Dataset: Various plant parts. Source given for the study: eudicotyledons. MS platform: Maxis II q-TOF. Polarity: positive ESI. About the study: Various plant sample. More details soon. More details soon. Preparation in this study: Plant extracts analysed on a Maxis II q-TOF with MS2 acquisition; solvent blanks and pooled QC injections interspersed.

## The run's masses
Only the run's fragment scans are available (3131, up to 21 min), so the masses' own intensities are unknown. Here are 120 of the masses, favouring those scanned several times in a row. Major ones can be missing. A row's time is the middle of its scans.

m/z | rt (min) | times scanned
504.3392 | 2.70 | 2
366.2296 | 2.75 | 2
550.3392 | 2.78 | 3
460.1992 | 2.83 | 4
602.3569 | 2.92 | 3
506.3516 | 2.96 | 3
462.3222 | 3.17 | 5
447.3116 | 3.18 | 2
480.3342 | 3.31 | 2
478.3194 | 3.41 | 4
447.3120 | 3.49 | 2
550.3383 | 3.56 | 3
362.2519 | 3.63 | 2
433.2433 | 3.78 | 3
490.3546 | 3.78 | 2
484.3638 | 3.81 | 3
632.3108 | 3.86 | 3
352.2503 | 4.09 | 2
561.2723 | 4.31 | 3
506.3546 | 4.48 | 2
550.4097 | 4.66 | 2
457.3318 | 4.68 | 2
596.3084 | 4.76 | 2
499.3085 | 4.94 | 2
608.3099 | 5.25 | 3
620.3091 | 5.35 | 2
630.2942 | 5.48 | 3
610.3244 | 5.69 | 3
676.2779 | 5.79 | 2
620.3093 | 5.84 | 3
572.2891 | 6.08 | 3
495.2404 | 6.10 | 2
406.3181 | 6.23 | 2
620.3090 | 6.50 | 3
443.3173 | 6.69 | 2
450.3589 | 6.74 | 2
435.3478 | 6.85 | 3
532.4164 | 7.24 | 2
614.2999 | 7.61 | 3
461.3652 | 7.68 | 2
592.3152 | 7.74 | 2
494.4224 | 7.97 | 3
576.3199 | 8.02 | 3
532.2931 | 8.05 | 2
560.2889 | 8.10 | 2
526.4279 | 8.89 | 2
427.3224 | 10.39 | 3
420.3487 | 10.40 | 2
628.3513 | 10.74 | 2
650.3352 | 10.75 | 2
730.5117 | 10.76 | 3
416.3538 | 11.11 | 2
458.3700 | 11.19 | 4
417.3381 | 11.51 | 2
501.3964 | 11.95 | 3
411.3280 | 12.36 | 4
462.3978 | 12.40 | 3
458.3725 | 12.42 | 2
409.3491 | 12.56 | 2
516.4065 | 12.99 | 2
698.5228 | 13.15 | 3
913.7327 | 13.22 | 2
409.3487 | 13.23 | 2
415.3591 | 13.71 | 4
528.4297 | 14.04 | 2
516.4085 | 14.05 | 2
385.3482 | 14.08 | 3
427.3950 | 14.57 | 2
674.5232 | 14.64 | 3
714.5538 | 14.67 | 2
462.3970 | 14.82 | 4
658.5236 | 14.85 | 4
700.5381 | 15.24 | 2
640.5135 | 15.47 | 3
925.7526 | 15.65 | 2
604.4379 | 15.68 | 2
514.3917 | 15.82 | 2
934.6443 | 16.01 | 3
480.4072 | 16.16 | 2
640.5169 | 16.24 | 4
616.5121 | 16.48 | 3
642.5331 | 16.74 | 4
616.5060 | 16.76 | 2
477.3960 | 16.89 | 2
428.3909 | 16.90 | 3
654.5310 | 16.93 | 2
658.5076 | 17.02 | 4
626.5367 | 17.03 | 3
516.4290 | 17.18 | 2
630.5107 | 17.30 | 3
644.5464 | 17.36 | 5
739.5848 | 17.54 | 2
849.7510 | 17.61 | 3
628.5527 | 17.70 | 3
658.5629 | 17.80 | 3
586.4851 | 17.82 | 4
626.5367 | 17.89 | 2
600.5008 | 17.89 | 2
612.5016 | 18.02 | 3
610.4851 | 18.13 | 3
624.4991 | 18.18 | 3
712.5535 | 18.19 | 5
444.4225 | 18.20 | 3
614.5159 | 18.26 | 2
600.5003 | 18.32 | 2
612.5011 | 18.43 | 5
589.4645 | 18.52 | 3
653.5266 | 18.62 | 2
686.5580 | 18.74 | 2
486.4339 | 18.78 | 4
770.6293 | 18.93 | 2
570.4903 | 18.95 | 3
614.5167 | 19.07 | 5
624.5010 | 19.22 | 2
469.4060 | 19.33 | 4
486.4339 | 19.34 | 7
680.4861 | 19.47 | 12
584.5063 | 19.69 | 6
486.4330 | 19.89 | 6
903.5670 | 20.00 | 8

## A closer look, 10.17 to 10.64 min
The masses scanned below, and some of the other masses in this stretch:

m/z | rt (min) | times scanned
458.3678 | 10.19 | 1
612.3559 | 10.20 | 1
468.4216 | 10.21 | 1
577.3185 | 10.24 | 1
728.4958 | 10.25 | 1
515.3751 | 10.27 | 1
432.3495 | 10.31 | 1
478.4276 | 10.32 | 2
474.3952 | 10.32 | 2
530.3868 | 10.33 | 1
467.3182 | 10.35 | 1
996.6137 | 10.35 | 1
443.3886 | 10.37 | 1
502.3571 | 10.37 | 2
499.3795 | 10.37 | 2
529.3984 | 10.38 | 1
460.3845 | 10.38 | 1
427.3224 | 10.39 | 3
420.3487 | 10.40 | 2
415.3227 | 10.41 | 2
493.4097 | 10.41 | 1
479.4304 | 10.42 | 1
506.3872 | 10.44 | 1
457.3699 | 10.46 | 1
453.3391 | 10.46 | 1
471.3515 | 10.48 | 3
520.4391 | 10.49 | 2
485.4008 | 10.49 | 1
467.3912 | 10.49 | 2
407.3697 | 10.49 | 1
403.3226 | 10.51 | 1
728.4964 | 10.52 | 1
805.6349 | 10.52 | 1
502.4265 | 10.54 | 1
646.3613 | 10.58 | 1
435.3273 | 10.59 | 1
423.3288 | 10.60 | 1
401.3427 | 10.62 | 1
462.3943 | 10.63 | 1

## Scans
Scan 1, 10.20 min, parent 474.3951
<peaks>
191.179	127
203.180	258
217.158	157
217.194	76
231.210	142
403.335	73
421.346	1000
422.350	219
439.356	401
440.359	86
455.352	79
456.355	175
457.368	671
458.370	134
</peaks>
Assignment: Composition C30H52NO3+; not identified further.
Assigned peaks: 457.368 C30H49O3+; 439.356 C30H47O2+; 421.346 C30H45O+; 403.335 C30H43+; 231.210 C17H27+; 217.194 C16H25+; 217.158 C15H21O+

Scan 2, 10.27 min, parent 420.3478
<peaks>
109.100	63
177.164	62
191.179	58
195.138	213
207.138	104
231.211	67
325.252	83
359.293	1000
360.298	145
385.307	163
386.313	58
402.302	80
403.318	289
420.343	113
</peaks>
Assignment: Best ion formula, uncertain: C26H46NO3+.
Assigned peaks: 420.343 C26H46NO3+ (precursor); 403.318 C26H43O3+; 359.293 C24H39O2+; 325.252 C23H33O+; 231.211 C17H27+; 207.138 C13H19O2+; 195.138 C12H19O2+; 177.164 C13H21+

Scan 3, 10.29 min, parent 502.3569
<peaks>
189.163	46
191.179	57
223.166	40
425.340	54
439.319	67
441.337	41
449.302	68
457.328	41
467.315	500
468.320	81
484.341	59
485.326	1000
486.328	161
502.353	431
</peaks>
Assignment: Likely formula C30H44O5 ([M+NH4]+, ion C30H48NO5+).
Assigned peaks: 502.353 C30H48NO5+ (precursor); 485.326 C30H45O5+; 484.341 C30H46NO4+; 467.315 C30H43O4+; 441.337 C29H45O3+; 439.319 C29H43O3+; 425.340 C29H45O2+

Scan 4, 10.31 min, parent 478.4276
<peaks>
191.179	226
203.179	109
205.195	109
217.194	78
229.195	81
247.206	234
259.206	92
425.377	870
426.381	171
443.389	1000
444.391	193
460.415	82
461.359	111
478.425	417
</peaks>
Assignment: [M+NH4]+ of C30H52O3; a weak lead is Cabraleadiol, CC(C)(O)C1CCC(C)(C2CCC3(C)C2CCC2C4(C)CCC(O)C(C)(C)C4CCC23C)O1 or something close to it.
Assigned peaks: 478.425 C30H56NO3+ (precursor); 460.415 C30H54NO2+; 443.389 C30H51O2+; 425.377 C30H49O+; 259.206 C18H27O+; 247.206 C17H27O+; 229.195 C17H25+; 217.194 C16H25+; 205.195 C15H25+
Candidates for C30H52O3 [M+NH4]+, with the chance of each: 0.14 Cabraleadiol, CC(C)(O)C1CCC(C)(C2CCC3(C)C2CCC2C4(C)CCC(O)C(C)(C)C4CCC23C)O1; 0.04 C=C(CCC(O)C(C)(C)O)C1CCC2(C)C1CCC1C3(C)CCC(O)C(C)(C)C3CCC12C; 0.03 Protopanaxadiol, CC(C)=CCCC(C)(O)C1CCC2(C)C1C(O)CC1C3(C)CCC(O)C(C)(C)C3CCC12C; 0.79 other

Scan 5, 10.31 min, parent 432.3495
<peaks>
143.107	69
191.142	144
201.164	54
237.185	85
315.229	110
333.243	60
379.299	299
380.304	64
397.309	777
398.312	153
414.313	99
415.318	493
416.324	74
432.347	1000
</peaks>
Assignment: Likely formula C27H42O3 ([M+NH4]+, ion C27H46NO3+).
Assigned peaks: 432.347 C27H46NO3+ (precursor); 415.318 C27H43O3+; 414.313 C27H42O3+•; 397.309 C27H41O2+; 379.299 C27H39O+; 333.243 C21H33O3+; 237.185 C15H25O2+; 201.164 C15H21+; 191.142 C13H19O+; 143.107 C8H15O2+

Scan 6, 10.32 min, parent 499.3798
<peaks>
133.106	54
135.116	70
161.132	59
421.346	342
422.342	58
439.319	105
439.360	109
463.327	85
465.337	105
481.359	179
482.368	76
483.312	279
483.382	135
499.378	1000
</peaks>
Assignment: Best ion formula, uncertain: C32H51O4+.

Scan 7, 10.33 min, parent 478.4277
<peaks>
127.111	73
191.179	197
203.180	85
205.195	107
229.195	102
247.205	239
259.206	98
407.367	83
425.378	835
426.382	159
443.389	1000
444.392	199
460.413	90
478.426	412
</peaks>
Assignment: [M+NH4]+ of C30H52O3; a weak lead is Cabraleadiol, CC(C)(O)C1CCC(C)(C2CCC3(C)C2CCC2C4(C)CCC(O)C(C)(C)C4CCC23C)O1 or something close to it.
Assigned peaks: 478.426 C30H56NO3+ (precursor); 460.413 C30H54NO2+; 443.389 C30H51O2+; 425.378 C30H49O+; 407.367 C30H47+; 259.206 C18H27O+; 247.205 C17H27O+; 229.195 C17H25+; 205.195 C15H25+; 127.111 C8H15O+
Candidates for C30H52O3 [M+NH4]+, with the chance of each: 0.14 Cabraleadiol, CC(C)(O)C1CCC(C)(C2CCC3(C)C2CCC2C4(C)CCC(O)C(C)(C)C4CCC23C)O1; 0.04 C=C(CCC(O)C(C)(C)O)C1CCC2(C)C1CCC1C3(C)CCC(O)C(C)(C)C3CCC12C; 0.03 Protopanaxadiol, CC(C)=CCCC(C)(O)C1CCC2(C)C1C(O)CC1C3(C)CCC(O)C(C)(C)C3CCC12C; 0.79 other

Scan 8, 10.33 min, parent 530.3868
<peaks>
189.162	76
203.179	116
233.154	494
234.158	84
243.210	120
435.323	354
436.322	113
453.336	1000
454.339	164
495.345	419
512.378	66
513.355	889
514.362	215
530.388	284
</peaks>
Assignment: Composition C32H52NO5+; not identified further.
Assigned peaks: 530.388 C32H52NO5+ (precursor); 513.355 C32H49O5+; 495.345 C32H47O4+; 453.336 C30H45O3+; 436.322 C29H42NO2+; 435.323 C30H43O2+; 243.210 C18H27+; 233.154 C15H21O2+

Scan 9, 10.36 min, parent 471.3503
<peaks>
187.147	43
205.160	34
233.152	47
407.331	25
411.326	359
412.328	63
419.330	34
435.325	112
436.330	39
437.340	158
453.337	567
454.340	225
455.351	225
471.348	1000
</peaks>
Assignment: Likely formula C30H46O4 ([M+H]+, ion C30H47O4+).
Assigned peaks: 471.348 C30H47O4+ (precursor); 453.337 C30H45O3+; 435.325 C30H43O2+; 411.326 C28H43O2+; 407.331 C29H43O+; 233.152 C15H21O2+; 187.147 C14H19+

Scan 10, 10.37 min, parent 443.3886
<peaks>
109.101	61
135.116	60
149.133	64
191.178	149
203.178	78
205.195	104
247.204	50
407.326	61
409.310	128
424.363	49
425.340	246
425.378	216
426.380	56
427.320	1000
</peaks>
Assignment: Best ion formula, uncertain: C30H51O2+. Much of the strong signal is not assigned to this ion.

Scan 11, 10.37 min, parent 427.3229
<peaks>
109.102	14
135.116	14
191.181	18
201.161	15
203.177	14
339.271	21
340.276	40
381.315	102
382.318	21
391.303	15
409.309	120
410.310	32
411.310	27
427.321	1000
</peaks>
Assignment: Composition C28H43O3+; not identified further.
Assigned peaks: 427.321 C28H43O3+ (precursor); 409.309 C28H41O2+; 381.315 C27H41O+; 340.276 C24H36O+•; 109.102 C8H13+

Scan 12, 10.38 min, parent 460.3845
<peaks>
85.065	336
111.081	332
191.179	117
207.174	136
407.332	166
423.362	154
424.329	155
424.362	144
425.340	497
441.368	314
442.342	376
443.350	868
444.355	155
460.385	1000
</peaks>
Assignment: Neutral losses: 2 H2O to 424.362. By mass alone: 85.065 C5H9O+.

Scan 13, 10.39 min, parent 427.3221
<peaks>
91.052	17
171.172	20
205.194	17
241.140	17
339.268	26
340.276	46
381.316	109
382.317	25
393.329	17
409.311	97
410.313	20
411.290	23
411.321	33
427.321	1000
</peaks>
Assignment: Composition C28H43O3+; not identified further.
Assigned peaks: 427.321 C28H43O3+ (precursor); 411.290 C27H39O3+; 409.311 C28H41O2+; 381.316 C27H41O+; 340.276 C24H36O+•; 339.268 C24H35O+; 205.194 C15H25+

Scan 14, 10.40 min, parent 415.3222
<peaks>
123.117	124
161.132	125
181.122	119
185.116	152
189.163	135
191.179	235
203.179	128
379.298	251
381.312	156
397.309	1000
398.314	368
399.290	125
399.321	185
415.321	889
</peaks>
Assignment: Composition C27H43O3+; not identified further.
Assigned peaks: 415.321 C27H43O3+ (precursor); 399.290 C26H39O3+; 397.309 C27H41O2+; 379.298 C27H39O+; 185.116 C10H17O3+; 181.122 C11H17O2+

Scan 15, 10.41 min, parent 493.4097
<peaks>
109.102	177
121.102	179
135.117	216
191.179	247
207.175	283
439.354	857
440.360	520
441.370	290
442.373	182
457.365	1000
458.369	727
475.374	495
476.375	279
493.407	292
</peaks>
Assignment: Best ion formula, uncertain: C30H54NO4+. What was isolated is the M+1 isotope of that ion.

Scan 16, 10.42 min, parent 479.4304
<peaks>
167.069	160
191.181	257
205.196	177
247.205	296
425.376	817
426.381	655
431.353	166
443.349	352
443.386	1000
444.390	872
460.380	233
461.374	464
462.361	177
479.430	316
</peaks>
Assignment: Neutral losses: H2O + NH3 to 444.390.

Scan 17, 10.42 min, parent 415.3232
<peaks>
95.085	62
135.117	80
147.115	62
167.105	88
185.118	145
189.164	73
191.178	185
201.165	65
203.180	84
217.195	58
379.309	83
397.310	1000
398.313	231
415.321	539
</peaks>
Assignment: Composition C27H43O3+; not identified further.
Assigned peaks: 415.321 C27H43O3+ (precursor); 397.310 C27H41O2+; 217.195 C16H25+; 201.165 C15H21+; 185.118 C10H17O3+; 95.085 C7H11+

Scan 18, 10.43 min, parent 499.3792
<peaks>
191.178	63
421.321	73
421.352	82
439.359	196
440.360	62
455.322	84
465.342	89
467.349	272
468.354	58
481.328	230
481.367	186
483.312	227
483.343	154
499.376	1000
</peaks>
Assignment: Best ion formula, uncertain: C32H51O4+.

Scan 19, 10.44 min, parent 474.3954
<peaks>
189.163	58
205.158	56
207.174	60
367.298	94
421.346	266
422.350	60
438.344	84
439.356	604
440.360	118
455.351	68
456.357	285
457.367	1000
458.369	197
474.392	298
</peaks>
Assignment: Likely formula C30H48O3 ([M+NH4]+, ion C30H52NO3+).
Assigned peaks: 474.392 C30H52NO3+ (precursor); 457.367 C30H49O3+; 439.356 C30H47O2+; 421.346 C30H45O+; 207.174 C14H23O+; 205.158 C14H21O+

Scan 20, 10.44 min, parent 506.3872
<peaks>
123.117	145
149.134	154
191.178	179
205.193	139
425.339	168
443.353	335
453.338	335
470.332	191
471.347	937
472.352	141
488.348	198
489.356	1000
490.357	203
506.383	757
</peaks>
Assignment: Likely formula C30H48O5 ([M+NH4]+, ion C30H52NO5+).
Assigned peaks: 506.383 C30H52NO5+ (precursor); 489.356 C30H49O5+; 488.348 C30H48O5+•; 471.347 C30H47O4+; 453.338 C30H45O3+; 443.353 C29H47O3+; 425.339 C29H45O2+

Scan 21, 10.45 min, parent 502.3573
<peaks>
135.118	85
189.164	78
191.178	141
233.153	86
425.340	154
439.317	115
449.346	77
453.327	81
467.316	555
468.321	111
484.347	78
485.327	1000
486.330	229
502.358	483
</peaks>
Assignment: Likely formula C30H44O5 ([M+NH4]+, ion C30H48NO5+).
Assigned peaks: 502.358 C30H48NO5+ (precursor); 485.327 C30H45O5+; 467.316 C30H43O4+; 425.340 C29H45O2+; 233.153 C15H21O2+

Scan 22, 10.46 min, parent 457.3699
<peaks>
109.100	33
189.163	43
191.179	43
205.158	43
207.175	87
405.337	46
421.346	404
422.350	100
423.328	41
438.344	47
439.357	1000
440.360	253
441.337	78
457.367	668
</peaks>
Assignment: Composition C30H49O3+; not identified further.
Assigned peaks: 457.367 C30H49O3+ (precursor); 441.337 C29H45O3+; 439.357 C30H47O2+; 423.328 C29H43O2+; 421.346 C30H45O+; 405.337 C26H45O3+; 207.175 C14H23O+; 205.158 C14H21O+

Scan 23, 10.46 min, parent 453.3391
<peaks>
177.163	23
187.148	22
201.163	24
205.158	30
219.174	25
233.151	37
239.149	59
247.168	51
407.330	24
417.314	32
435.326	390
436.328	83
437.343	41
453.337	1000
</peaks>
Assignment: Likely formula C30H44O3 ([M+H]+, ion C30H45O3+).
Assigned peaks: 453.337 C30H45O3+ (precursor); 435.326 C30H43O2+; 417.314 C30H41O+; 407.330 C29H43O+; 219.174 C15H23O+; 205.158 C14H21O+; 201.163 C15H21+; 187.148 C14H19+; 177.163 C13H21+

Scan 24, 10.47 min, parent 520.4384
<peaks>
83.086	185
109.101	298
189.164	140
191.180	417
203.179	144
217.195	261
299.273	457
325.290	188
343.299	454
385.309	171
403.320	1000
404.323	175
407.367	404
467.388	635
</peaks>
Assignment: Likely formula C32H54O4 ([M+NH4]+, ion C32H58NO4+). Likely class: Prenol lipids.
Assigned peaks: 467.388 C32H51O2+; 407.367 C30H47+; 403.320 C26H43O3+; 343.299 C24H39O+; 299.273 C22H35+; 217.195 C16H25+; 109.101 C8H13+; 83.086 C6H11+

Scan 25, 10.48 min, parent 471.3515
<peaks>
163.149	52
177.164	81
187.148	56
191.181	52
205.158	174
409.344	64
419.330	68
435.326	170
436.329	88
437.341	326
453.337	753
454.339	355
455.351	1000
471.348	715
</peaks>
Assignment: Likely formula C30H46O4 ([M+H]+, ion C30H47O4+).

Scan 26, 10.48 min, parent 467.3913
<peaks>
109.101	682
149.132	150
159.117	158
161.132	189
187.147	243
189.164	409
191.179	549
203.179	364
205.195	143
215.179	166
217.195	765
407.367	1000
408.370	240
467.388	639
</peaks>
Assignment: Composition C32H51O2+; not identified further.
Assigned peaks: 467.388 C32H51O2+ (precursor); 407.367 C30H47+; 217.195 C16H25+; 215.179 C16H23+; 205.195 C15H25+; 187.147 C14H19+; 159.117 C12H15+; 109.101 C8H13+

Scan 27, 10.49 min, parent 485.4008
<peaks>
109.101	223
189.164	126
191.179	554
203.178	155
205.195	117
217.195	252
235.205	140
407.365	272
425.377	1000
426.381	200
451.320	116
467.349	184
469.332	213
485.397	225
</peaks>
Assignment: Likely formula C32H52O3 ([M+H]+, ion C32H53O3+).
Assigned peaks: 485.397 C32H53O3+ (precursor); 425.377 C30H49O+; 407.365 C30H47+; 235.205 C16H27O+; 217.195 C16H25+; 205.195 C15H25+; 109.101 C8H13+

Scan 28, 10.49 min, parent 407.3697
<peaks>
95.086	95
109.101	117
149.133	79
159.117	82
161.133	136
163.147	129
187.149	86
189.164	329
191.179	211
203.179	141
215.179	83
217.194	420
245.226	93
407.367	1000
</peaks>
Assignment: Composition C30H47+; not identified further.
Assigned peaks: 407.367 C30H47+ (precursor); 245.226 C18H29+; 217.194 C16H25+; 215.179 C16H23+; 187.149 C14H19+; 159.117 C12H15+; 109.101 C8H13+; 95.086 C7H11+
Candidates for C30H50O2 [M+H-2H2O]+, with the chance of each: 0.13 Betulin, C=C(C)C1CCC2(CO)CCC3(C)C(CCC4C5(C)CCC(O)C(C)(C)C5CCC43C)C12; 0.87 other

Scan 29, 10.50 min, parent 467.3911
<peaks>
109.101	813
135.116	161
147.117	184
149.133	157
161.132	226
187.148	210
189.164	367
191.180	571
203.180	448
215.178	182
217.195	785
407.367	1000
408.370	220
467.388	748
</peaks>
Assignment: Composition C32H51O2+; not identified further.
Assigned peaks: 467.388 C32H51O2+ (precursor); 407.367 C30H47+; 217.195 C16H25+; 215.178 C16H23+; 187.148 C14H19+; 147.117 C11H15+; 109.101 C8H13+

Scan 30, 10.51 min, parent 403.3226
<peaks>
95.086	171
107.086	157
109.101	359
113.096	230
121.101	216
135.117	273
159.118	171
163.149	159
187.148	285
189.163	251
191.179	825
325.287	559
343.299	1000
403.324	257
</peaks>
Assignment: Composition C26H43O3+; not identified further.
Assigned peaks: 403.324 C26H43O3+ (precursor); 343.299 C24H39O+; 325.287 C24H37+; 187.148 C14H19+; 113.096 C7H13O+; 109.101 C8H13+; 107.086 C8H11+; 95.086 C7H11+

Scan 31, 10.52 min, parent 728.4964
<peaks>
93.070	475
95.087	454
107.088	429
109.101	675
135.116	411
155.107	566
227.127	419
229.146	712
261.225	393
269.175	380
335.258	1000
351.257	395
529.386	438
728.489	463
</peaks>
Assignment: By mass alone: 155.107 C9H15O2+, 109.101 C8H13+, 93.070 C7H9+.

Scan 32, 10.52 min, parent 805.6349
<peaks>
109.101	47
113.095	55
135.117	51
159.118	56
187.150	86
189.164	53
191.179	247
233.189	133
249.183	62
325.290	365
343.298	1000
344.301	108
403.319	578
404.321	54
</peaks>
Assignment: Possibly a dimer of the ion at 403.319. By mass alone: 159.118 C12H15+.

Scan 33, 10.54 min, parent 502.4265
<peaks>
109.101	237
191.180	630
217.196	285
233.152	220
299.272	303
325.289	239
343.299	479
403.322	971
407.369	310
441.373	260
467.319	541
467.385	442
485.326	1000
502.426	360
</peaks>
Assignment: Best ion formula, uncertain: C32H56NO3+. Another ion of the same compound would help confirm this.
Assigned peaks: 502.426 C32H56NO3+ (precursor); 441.373 C30H49O2+; 407.369 C30H47+; 403.322 C26H43O3+; 343.299 C24H39O+; 325.289 C24H37+; 299.272 C22H35+; 233.152 C15H21O2+; 217.196 C16H25+; 109.101 C8H13+

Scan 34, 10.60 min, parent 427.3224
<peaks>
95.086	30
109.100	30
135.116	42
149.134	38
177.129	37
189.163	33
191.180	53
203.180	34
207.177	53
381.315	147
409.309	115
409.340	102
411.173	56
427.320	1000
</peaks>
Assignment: Composition C28H43O3+; not identified further.
Assigned peaks: 427.320 C28H43O3+ (precursor); 409.309 C28H41O2+; 381.315 C27H41O+; 109.100 C8H13+; 95.086 C7H11+

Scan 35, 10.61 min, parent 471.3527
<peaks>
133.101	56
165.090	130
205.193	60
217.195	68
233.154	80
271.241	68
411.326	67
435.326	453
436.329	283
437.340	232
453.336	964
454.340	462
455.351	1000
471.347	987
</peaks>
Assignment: Likely formula C30H46O4 ([M+H]+, ion C30H47O4+).

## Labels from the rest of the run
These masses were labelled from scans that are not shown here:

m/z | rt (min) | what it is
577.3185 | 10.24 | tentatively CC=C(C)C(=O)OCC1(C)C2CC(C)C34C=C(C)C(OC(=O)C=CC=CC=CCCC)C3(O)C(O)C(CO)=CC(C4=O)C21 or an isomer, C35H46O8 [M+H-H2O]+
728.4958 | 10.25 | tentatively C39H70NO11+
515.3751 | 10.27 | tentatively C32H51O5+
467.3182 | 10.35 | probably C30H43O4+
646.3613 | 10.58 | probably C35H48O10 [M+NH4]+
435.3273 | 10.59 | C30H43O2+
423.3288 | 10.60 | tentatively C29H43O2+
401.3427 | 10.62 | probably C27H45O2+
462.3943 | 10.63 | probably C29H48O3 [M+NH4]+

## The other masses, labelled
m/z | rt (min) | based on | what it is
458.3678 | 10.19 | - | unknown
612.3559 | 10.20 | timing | probably [M+NH4]+ of the molecule that gives 577.3185 (C35H46O8)
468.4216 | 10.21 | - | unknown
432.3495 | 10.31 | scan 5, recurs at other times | probably C27H42O3 [M+NH4]+ (perhaps background, or a peak's tail)
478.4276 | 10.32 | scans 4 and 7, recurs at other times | tentatively Cabraleadiol or an isomer, C30H52O3 [M+NH4]+ (perhaps background, or a peak's tail)
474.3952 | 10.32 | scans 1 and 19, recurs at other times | probably C30H48O3 [M+NH4]+ (perhaps background, or a peak's tail)
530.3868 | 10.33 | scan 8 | C32H52NO5+
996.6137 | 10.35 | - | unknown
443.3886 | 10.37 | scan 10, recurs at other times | tentatively C30H51O2+ (the spectrum may be mixed) (perhaps background, or a peak's tail)
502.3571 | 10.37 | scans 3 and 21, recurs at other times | probably C30H44O5 [M+NH4]+ (perhaps background, or a peak's tail)
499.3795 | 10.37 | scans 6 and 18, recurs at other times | tentatively C32H51O4+ (perhaps background, or a peak's tail)
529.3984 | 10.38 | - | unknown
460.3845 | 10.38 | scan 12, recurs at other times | unknown (perhaps background, or a peak's tail)
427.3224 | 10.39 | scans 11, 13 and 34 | C28H43O3+
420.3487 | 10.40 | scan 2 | tentatively C26H46NO3+
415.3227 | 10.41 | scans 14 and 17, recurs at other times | C27H43O3+ (perhaps background, or a peak's tail)
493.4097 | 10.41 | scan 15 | perhaps an isotope peak of C30H54NO4+
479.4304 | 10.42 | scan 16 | unknown
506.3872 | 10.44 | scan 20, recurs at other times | probably C30H48O5 [M+NH4]+ (perhaps background, or a peak's tail)
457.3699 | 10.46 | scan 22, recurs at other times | C30H49O3+ (perhaps background, or a peak's tail)
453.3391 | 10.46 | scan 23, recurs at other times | probably C30H44O3 [M+H]+ (perhaps background, or a peak's tail)
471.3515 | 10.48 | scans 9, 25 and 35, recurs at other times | probably C30H46O4 [M+H]+ (perhaps background, or a peak's tail)
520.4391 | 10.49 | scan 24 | probably C32H54O4 [M+NH4]+
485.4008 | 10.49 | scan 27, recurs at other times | probably C32H52O3 [M+H]+ (perhaps background, or a peak's tail)
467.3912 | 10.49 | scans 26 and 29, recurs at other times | C32H51O2+ (perhaps background, or a peak's tail)
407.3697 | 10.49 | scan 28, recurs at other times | C30H47+ (perhaps background, or a peak's tail)
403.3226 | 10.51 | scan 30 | C26H43O3+
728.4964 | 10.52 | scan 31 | unknown
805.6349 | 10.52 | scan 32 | unknown
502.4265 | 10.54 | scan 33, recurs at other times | tentatively C32H56NO3+ (perhaps background, or a peak's tail)

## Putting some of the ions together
- At 10.24 min, 2 masses probably come from one molecule, tentatively CC=C(C)C(=O)OCC1(C)C2CC(C)C34C=C(C)C(OC(=O)C=CC=CC=CCCC)C3(O)C(O)C(CO)=CC(C4=O)C21 or an isomer (C35H46O8): 577.3185 [M+H-H2O]+ and 612.3559 [M+NH4]+.